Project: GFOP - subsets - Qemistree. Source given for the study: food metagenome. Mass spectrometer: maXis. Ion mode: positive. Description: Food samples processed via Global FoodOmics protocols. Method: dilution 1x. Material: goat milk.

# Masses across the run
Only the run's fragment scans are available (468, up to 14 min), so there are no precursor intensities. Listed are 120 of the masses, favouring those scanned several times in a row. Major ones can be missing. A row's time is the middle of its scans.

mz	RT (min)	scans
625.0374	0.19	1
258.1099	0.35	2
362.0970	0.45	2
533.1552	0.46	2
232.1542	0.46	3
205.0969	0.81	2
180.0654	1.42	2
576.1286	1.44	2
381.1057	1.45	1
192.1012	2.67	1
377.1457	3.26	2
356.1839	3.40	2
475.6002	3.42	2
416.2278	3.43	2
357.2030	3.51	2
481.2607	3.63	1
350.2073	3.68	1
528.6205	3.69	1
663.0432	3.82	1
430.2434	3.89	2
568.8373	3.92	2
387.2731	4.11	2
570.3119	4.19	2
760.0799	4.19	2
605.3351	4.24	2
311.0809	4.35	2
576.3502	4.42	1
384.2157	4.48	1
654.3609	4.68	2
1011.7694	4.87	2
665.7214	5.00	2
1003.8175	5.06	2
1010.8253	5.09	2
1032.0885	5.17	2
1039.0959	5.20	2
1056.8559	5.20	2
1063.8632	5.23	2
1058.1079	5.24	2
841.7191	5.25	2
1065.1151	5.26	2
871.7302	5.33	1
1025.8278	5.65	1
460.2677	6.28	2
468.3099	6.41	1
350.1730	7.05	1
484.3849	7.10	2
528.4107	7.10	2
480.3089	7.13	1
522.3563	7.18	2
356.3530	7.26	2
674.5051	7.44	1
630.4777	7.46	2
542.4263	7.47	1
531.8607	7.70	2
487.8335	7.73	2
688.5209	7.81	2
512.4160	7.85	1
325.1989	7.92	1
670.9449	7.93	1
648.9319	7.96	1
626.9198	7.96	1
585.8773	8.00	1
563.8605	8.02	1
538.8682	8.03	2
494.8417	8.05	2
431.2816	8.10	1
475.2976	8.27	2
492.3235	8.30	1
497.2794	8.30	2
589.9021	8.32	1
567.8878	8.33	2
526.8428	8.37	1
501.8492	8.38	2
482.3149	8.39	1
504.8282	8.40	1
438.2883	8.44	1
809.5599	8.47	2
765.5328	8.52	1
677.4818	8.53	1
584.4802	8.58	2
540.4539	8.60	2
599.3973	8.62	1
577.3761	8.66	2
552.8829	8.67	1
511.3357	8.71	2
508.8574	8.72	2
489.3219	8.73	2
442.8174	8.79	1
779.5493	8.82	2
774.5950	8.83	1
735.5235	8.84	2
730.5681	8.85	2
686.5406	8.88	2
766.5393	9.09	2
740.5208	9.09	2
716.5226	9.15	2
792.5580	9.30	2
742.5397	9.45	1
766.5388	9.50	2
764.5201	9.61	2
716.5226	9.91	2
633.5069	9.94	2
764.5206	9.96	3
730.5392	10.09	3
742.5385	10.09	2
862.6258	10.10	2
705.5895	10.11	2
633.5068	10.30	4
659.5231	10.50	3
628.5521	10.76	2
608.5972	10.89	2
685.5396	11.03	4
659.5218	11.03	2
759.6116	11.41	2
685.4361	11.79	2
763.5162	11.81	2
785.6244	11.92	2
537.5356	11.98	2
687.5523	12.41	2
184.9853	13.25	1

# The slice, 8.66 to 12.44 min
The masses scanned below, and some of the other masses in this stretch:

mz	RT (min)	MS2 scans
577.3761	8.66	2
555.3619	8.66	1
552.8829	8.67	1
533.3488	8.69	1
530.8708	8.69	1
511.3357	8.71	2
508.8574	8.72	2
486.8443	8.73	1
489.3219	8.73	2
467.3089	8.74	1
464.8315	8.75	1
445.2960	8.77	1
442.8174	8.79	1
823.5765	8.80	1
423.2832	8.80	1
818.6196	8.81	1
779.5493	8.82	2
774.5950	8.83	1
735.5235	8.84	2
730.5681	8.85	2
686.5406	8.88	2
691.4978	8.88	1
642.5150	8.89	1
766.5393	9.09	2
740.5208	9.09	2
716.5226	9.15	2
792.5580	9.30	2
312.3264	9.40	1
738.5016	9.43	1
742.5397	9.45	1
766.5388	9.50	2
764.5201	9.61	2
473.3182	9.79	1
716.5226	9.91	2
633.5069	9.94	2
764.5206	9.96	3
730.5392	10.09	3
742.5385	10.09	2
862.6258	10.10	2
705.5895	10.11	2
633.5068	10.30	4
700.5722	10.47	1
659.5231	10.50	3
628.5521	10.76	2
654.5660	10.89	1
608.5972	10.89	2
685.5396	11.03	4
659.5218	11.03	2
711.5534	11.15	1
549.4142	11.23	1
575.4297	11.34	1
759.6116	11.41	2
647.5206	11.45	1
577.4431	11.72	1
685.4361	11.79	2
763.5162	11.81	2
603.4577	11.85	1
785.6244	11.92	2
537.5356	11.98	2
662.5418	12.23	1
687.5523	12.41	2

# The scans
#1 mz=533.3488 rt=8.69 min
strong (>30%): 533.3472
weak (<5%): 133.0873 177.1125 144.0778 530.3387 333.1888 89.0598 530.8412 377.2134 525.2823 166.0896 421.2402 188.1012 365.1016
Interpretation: By mass alone: 89.0598 C4H9O2+. Possible markers: 89.0598 (polyethylene glycol unit). No formula scored well. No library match.

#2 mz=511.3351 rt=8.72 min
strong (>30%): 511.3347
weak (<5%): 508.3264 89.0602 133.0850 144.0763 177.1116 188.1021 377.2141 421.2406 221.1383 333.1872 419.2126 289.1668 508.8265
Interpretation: By mass alone: 144.0763 C5H10N3O2+, 89.0602 C4H9O2+. Possible markers: 89.0602 (polyethylene glycol unit). No formula scored well. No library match.

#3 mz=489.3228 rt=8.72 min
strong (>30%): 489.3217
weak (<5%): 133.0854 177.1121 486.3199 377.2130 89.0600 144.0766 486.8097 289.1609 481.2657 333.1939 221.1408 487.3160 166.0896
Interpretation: By mass alone: 144.0766 C5H10N3O2+, 89.0600 C4H9O2+. Possible markers: 89.0600 (polyethylene glycol unit). No formula scored well. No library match.

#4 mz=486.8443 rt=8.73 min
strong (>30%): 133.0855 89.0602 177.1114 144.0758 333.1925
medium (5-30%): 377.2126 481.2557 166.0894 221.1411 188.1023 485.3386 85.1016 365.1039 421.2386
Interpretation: By mass alone: 89.0602 C4H9O2+, 85.1016 C6H13+. Possible markers: 89.0602 (polyethylene glycol unit). No formula scored well. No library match.

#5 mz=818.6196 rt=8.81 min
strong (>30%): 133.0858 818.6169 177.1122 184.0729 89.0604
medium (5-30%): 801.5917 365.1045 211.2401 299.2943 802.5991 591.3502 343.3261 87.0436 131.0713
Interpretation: Neutral losses: NH3 to 801.5917. By mass alone: 133.0858 C6H13O3+, 89.0604 C4H9O2+, 87.0436 C4H7O2+. Possible markers: 133.0858 (polyethylene glycol unit), 89.0604 (polyethylene glycol unit). No formula scored well. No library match.

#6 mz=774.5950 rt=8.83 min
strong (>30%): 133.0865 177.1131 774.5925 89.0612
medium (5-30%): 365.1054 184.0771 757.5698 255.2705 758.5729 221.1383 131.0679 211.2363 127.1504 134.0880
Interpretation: Neutral losses: NH3 to 757.5698. By mass alone: 133.0865 C6H13O3+. Possible markers: 133.0865 (polyethylene glycol unit). No formula scored well. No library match.

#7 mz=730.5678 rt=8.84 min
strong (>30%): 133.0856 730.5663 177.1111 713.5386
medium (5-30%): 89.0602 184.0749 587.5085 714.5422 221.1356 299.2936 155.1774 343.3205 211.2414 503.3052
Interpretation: Likely formula C37H76O12 ([M+NH4]+, ion C37H80NO12+). Likely class: Organooxygen compounds.
Structure candidates for C37H76O12 [M+NH4]+, most likely first: 0.44 CCCCCCCCCCCCCCCOCCOCCOCCOCCOCCOCCOCCOCCOCCOCCOCCO | 0.56 not listed
Peak assignments: 89.0602: C4H9O2+ | 133.0856: C6H13O3+ | 184.0749: C12H10NO+ | 211.2414: C15H31+ | 299.2936: C19H39O2+ | 343.3205: C21H43O3+ | 503.3052: C22H47O12+ | 713.5386: C37H77O12+ loss of NH3 | 730.5663: precursor

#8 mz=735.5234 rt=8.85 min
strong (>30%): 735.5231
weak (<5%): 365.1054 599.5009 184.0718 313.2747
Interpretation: Comes out with scan 7, and together they fit one molecule, C37H76O12, as [M+NH4]+ there and [M+Na]+ here. That would make the ion C37H76NaO12+.
Peak assignments: 313.2747: C19H37O3+ | 735.5231: precursor

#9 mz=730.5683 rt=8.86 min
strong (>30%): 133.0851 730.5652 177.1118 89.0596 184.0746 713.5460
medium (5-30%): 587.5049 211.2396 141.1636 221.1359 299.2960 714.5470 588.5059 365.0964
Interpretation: By mass alone: 141.1636 C10H21+, 89.0596 C4H9O2+. Possible markers: 89.0596 (polyethylene glycol unit). No formula scored well. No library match.

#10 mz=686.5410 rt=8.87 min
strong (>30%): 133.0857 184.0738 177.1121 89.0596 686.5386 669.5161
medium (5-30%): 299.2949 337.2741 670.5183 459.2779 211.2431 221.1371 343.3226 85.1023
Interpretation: Neutral losses: NH3 to 669.5161. By mass alone: 89.0596 C4H9O2+. Possible markers: 89.0596 (polyethylene glycol unit). No formula scored well. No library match.

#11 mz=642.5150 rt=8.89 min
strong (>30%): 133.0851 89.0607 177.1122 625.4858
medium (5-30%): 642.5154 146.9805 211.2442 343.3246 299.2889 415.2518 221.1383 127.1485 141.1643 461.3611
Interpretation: Ion formula probably C33H72NO10+. This spectrum alone may not be enough to confirm it.
Structure candidates for C33H68O10 [M+NH4]+, most likely first: 0.25 CCCCCCCCCCCCCCCOCCOCCOCCOCCOCCOCCOCCOCCOCCO | 0.75 not listed
Peak assignments: 89.0607: C4H9O2+ | 127.1485: C9H19+ | 133.0851: C6H13O3+ | 141.1643: C10H21+ | 177.1122: C8H17O4+ | 221.1383: C10H21O5+ | 343.3246: C24H41N+• | 625.4858: C33H69O10+ loss of NH3 | 642.5154: precursor

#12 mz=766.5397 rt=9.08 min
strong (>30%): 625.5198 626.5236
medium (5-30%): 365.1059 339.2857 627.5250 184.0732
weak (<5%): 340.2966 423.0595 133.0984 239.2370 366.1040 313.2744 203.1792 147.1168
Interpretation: The ion is C43H77NO8P+.
Peak assignments: 184.0732: C5H15NO4P+ | 625.5198: C41H69O4+

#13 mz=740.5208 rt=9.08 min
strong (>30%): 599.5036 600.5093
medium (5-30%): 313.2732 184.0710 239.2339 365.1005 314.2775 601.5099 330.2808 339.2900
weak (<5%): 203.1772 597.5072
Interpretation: The ion is C41H75NO8P+.
Peak assignments: 313.2732: C19H37O3+ | 339.2900: C21H39O3+ | 599.5036: C39H67O4+

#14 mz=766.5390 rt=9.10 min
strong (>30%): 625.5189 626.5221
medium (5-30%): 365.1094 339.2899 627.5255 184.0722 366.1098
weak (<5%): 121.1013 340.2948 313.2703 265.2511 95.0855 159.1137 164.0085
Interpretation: The ion is C43H77NO8P+.
Peak assignments: 121.1013: C9H13+ | 339.2899: C21H39O3+ | 625.5189: C41H69O4+

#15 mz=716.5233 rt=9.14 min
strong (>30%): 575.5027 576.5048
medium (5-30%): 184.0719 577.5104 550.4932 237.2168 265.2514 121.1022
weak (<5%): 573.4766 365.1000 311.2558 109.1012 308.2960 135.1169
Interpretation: The ion is C39H75NO8P+. This scan alone may not settle the call.
Peak assignments: 575.5027: C37H67O4+

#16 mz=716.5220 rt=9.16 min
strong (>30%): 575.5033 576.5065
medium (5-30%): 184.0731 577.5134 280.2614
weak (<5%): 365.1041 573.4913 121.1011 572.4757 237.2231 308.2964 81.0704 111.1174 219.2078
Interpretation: The ion is C39H75NO8P+. Likely class: Glycerophospholipids.
Peak assignments: 184.0731: C5H15NO4P+ | 575.5033: C37H67O4+

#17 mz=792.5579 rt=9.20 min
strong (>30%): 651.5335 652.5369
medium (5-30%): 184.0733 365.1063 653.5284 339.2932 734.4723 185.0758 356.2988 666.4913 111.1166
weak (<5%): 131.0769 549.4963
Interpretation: The ion is C45H79NO8P+.

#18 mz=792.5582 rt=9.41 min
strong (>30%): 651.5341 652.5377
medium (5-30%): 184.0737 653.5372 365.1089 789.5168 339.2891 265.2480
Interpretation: The ion is C45H79NO8P+. Likely class: Glycerophospholipids.
Peak assignments: 184.0737: C5H15NO4P+ | 339.2891: C21H39O3+ | 651.5341: C43H71O4+

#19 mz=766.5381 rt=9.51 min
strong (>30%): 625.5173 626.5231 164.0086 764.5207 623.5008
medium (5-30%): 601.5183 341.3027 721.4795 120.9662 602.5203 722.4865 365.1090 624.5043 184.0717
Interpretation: The ion is C43H77NO8P+.

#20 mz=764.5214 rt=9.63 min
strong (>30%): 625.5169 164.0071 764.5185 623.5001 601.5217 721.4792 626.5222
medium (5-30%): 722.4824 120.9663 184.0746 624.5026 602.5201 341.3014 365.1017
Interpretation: The ion is C41H76NNaO8P+. Likely class: Glycerophospholipids.
Peak assignments: 164.0071: C6H5NaO4+• | 601.5217: C39H69O4+ | 623.5001: C39H68NaO4+ | 721.4792: C39H71NaO8P+ loss of C2H5N | 764.5185: precursor

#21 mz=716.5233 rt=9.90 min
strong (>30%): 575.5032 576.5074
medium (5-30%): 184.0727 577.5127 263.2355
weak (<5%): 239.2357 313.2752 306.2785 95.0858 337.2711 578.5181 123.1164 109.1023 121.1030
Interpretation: The ion is C39H75NO8P+.
Peak assignments: 184.0727: C5H15NO4P+ | 575.5032: C37H67O4+

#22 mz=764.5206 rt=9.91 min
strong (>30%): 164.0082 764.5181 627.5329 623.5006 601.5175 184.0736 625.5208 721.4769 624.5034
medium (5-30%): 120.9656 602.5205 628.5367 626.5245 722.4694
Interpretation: The ion is C41H76NNaO8P+. Likely class: Glycerophospholipids.
Peak assignments: 164.0082: C2H8NNaO4P+ | 623.5006: C39H68NaO4+ | 627.5329: C39H72NaO4+ | 721.4769: C39H71NaO8P+ loss of C2H5N | 764.5181: precursor

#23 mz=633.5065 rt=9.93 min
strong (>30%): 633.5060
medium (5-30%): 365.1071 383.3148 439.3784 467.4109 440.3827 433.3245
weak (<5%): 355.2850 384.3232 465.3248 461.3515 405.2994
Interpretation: Ion formula probably C37H70NaO6+.
Peak assignments: 355.2850: C21H39O4+ | 405.2994: C23H42NaO4+ | 439.3784: C27H51O4+ | 467.4109: C29H55O4+ | 633.5060: precursor

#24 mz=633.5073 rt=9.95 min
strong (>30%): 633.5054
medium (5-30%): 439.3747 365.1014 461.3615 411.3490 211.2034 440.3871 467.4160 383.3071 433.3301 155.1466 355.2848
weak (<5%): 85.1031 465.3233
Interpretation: Likely formula C37H70O6 ([M+Na]+, ion C37H70NaO6+).

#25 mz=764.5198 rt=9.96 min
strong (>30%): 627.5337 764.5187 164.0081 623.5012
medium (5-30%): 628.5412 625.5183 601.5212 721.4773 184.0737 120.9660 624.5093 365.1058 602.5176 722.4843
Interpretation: Ion formula probably C43H75NO8P+.
Peak assignments: 184.0737: C5H15NO4P+ | 601.5212: C39H69O4+ | 625.5183: C41H69O4+ | 627.5337: C41H71O4+ | 721.4773: C41H70O8P+ loss of C2H5N | 764.5187: precursor

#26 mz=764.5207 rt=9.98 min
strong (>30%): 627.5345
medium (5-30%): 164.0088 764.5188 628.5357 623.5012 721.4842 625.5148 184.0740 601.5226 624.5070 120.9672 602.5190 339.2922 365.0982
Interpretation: Ion formula probably C43H75NO8P+.
Peak assignments: 184.0740: C5H15NO4P+ | 601.5226: C42H67NO+• | 627.5345: C41H71O4+ | 764.5188: precursor

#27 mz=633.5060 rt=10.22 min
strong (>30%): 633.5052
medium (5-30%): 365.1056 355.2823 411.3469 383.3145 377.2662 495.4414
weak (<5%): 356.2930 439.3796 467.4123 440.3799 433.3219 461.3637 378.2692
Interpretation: Ion formula probably C37H70NaO6+.
Peak assignments: 355.2823: C19H40NaO4+ | 377.2662: C21H38NaO4+ | 411.3469: C25H47O4+ | 439.3796: C27H51O4+ | 495.4414: C31H59O4+ | 633.5052: precursor

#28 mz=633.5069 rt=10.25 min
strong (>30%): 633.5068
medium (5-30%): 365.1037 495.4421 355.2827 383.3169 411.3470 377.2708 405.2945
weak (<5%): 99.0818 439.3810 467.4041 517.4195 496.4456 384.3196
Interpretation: Ion formula probably C37H70NaO6+. This scan alone may not settle the call.

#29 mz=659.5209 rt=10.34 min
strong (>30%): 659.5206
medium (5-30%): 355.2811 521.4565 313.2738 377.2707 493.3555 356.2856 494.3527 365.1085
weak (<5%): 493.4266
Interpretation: Ion formula probably C39H72NaO6+.
Peak assignments: 313.2738: C19H37O3+ | 355.2811: C19H40NaO4+ | 493.4266: C31H57O4+ | 659.5206: precursor

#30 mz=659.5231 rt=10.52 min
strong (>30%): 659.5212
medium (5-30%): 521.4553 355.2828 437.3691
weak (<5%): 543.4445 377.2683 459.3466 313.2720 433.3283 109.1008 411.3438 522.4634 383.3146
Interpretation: Likely formula C39H72O6 ([M+Na]+, ion C39H72NaO6+). This scan alone may not settle the call.
Peak assignments: 109.1008: C8H13+ | 377.2683: C23H37O4+ | 411.3438: C23H48NaO4+ | 433.3283: C25H46NaO4+ | 459.3466: C27H48NaO4+ | 659.5212: precursor

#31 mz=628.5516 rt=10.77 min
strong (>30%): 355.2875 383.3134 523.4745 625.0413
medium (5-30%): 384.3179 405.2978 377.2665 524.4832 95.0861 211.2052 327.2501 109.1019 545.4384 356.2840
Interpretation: By mass alone: 109.1019 C8H13+, 95.0861 C7H11+. No formula scored well. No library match.

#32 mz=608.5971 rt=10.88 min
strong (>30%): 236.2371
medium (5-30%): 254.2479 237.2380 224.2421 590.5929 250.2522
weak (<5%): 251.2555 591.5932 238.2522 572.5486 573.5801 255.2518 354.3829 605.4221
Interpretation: Ion formula probably C39H78NO3+. This spectrum alone may not be enough to confirm it.
Peak assignments: 236.2371: C16H30N+ | 250.2522: C17H32N+ | 254.2479: C16H32NO+

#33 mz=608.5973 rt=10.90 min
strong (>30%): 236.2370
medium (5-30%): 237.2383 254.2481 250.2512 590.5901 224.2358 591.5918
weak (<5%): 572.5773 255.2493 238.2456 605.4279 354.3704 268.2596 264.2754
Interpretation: Ion formula probably C39H78NO3+. This spectrum alone may not be enough to confirm it.
Peak assignments: 236.2370: C16H30N+ | 254.2481: C16H32NO+

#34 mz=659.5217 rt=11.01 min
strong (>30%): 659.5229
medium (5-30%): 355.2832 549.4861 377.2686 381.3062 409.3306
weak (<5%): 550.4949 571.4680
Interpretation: Ion formula probably C39H72NaO6+.
Peak assignments: 377.2686: C23H37O4+ | 571.4680: C35H64NaO4+ loss of C4H8O2 | 659.5229: precursor

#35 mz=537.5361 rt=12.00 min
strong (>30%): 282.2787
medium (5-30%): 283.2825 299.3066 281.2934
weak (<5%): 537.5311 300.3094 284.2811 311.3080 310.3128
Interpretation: [M+H]+ of C34H68N2O2; a weak lead is N-[2-(hexadecanoylamino)ethyl]hexadecanamide, CCCCCCCCCCCCCCCC(=O)NCCNC(=O)CCCCCCCCCCCCCCC or something close to it.
Peak assignments: 282.2787: C18H36NO+ | 299.3066: C18H39N2O+ | 537.5311: precursor

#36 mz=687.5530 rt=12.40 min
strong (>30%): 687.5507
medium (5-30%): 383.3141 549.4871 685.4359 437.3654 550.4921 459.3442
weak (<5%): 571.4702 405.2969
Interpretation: Ion formula probably C41H76NaO6+.
Peak assignments: 405.2969: C23H42NaO4+ | 459.3442: C27H48NaO4+ | 571.4702: C35H64NaO4+ | 687.5507: precursor

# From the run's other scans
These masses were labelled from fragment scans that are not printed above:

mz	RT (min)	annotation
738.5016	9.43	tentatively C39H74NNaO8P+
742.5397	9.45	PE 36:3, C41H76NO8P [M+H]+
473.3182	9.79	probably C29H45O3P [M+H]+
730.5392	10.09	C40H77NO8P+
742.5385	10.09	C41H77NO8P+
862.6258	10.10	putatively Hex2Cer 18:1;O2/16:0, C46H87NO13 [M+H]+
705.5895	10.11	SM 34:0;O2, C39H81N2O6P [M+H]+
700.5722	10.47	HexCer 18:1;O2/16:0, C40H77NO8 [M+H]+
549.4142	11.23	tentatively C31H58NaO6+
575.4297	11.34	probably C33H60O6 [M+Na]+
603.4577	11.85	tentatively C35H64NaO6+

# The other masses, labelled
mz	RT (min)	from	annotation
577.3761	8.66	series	probably an ethoxylated polymer, in a series with steps of C2H4O
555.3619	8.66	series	probably an ethoxylated polymer, in a series with steps of C2H4O
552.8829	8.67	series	probably an ethoxylated polymer, in a series with steps of C2H4O
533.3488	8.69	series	probably an ethoxylated polymer, in a series with steps of C2H4O
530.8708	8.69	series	probably an ethoxylated polymer, in a series with steps of C2H4O
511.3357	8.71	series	probably an ethoxylated polymer, in a series with steps of C2H4O
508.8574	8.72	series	probably an ethoxylated polymer, in a series with steps of C2H4O
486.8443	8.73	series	probably an ethoxylated polymer, in a series with steps of C2H4O
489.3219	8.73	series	probably an ethoxylated polymer, in a series with steps of C2H4O
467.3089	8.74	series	probably an ethoxylated polymer, in a series with steps of C2H4O
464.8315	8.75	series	probably an ethoxylated polymer, in a series with steps of C2H4O
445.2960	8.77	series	probably an ethoxylated polymer, in a series with steps of C2H4O
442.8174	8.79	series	probably an ethoxylated polymer, in a series with steps of C2H4O
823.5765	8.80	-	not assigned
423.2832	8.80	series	probably an ethoxylated polymer, in a series with steps of C2H4O
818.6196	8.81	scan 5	not assigned
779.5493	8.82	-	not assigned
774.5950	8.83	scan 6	not assigned
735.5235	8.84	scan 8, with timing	probably [M+Na]+ of the molecule that gives 730.5681 (C37H76O12)
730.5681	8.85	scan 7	probably C37H76O12 [M+NH4]+
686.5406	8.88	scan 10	not assigned
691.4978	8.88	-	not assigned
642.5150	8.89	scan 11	tentatively C33H72NO10+
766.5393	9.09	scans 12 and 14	C43H77NO8P+
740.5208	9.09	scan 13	C41H75NO8P+
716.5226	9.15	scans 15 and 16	probably C39H75NO8P+
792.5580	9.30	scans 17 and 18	probably C45H79NO8P+
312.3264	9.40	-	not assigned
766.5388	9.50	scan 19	probably C43H77NO8P+
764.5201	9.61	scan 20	C41H76NNaO8P+
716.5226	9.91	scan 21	C39H75NO8P+
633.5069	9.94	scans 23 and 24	probably C37H70O6 [M+Na]+
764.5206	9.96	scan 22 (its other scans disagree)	C41H76NNaO8P+
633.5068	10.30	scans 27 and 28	tentatively C37H70NaO6+
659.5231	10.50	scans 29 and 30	probably C39H72O6 [M+Na]+
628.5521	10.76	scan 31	not assigned
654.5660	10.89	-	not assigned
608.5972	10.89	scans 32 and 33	tentatively C39H78NO3+
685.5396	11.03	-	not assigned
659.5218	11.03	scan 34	tentatively C39H72NaO6+
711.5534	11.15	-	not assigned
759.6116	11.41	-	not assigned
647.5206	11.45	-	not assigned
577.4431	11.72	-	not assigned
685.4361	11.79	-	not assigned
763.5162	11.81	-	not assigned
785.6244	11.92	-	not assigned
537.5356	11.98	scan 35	tentatively N-[2-(hexadecanoylamino)ethyl]hexadecanamide or an isomer, C34H68N2O2 [M+H]+, usually a lab contaminant
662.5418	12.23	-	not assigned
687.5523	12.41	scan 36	tentatively C41H76NaO6+

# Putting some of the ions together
- At 8.85 min, 2 masses probably come from one molecule, C37H76O12: 730.5681 [M+NH4]+ and 735.5235 [M+Na]+.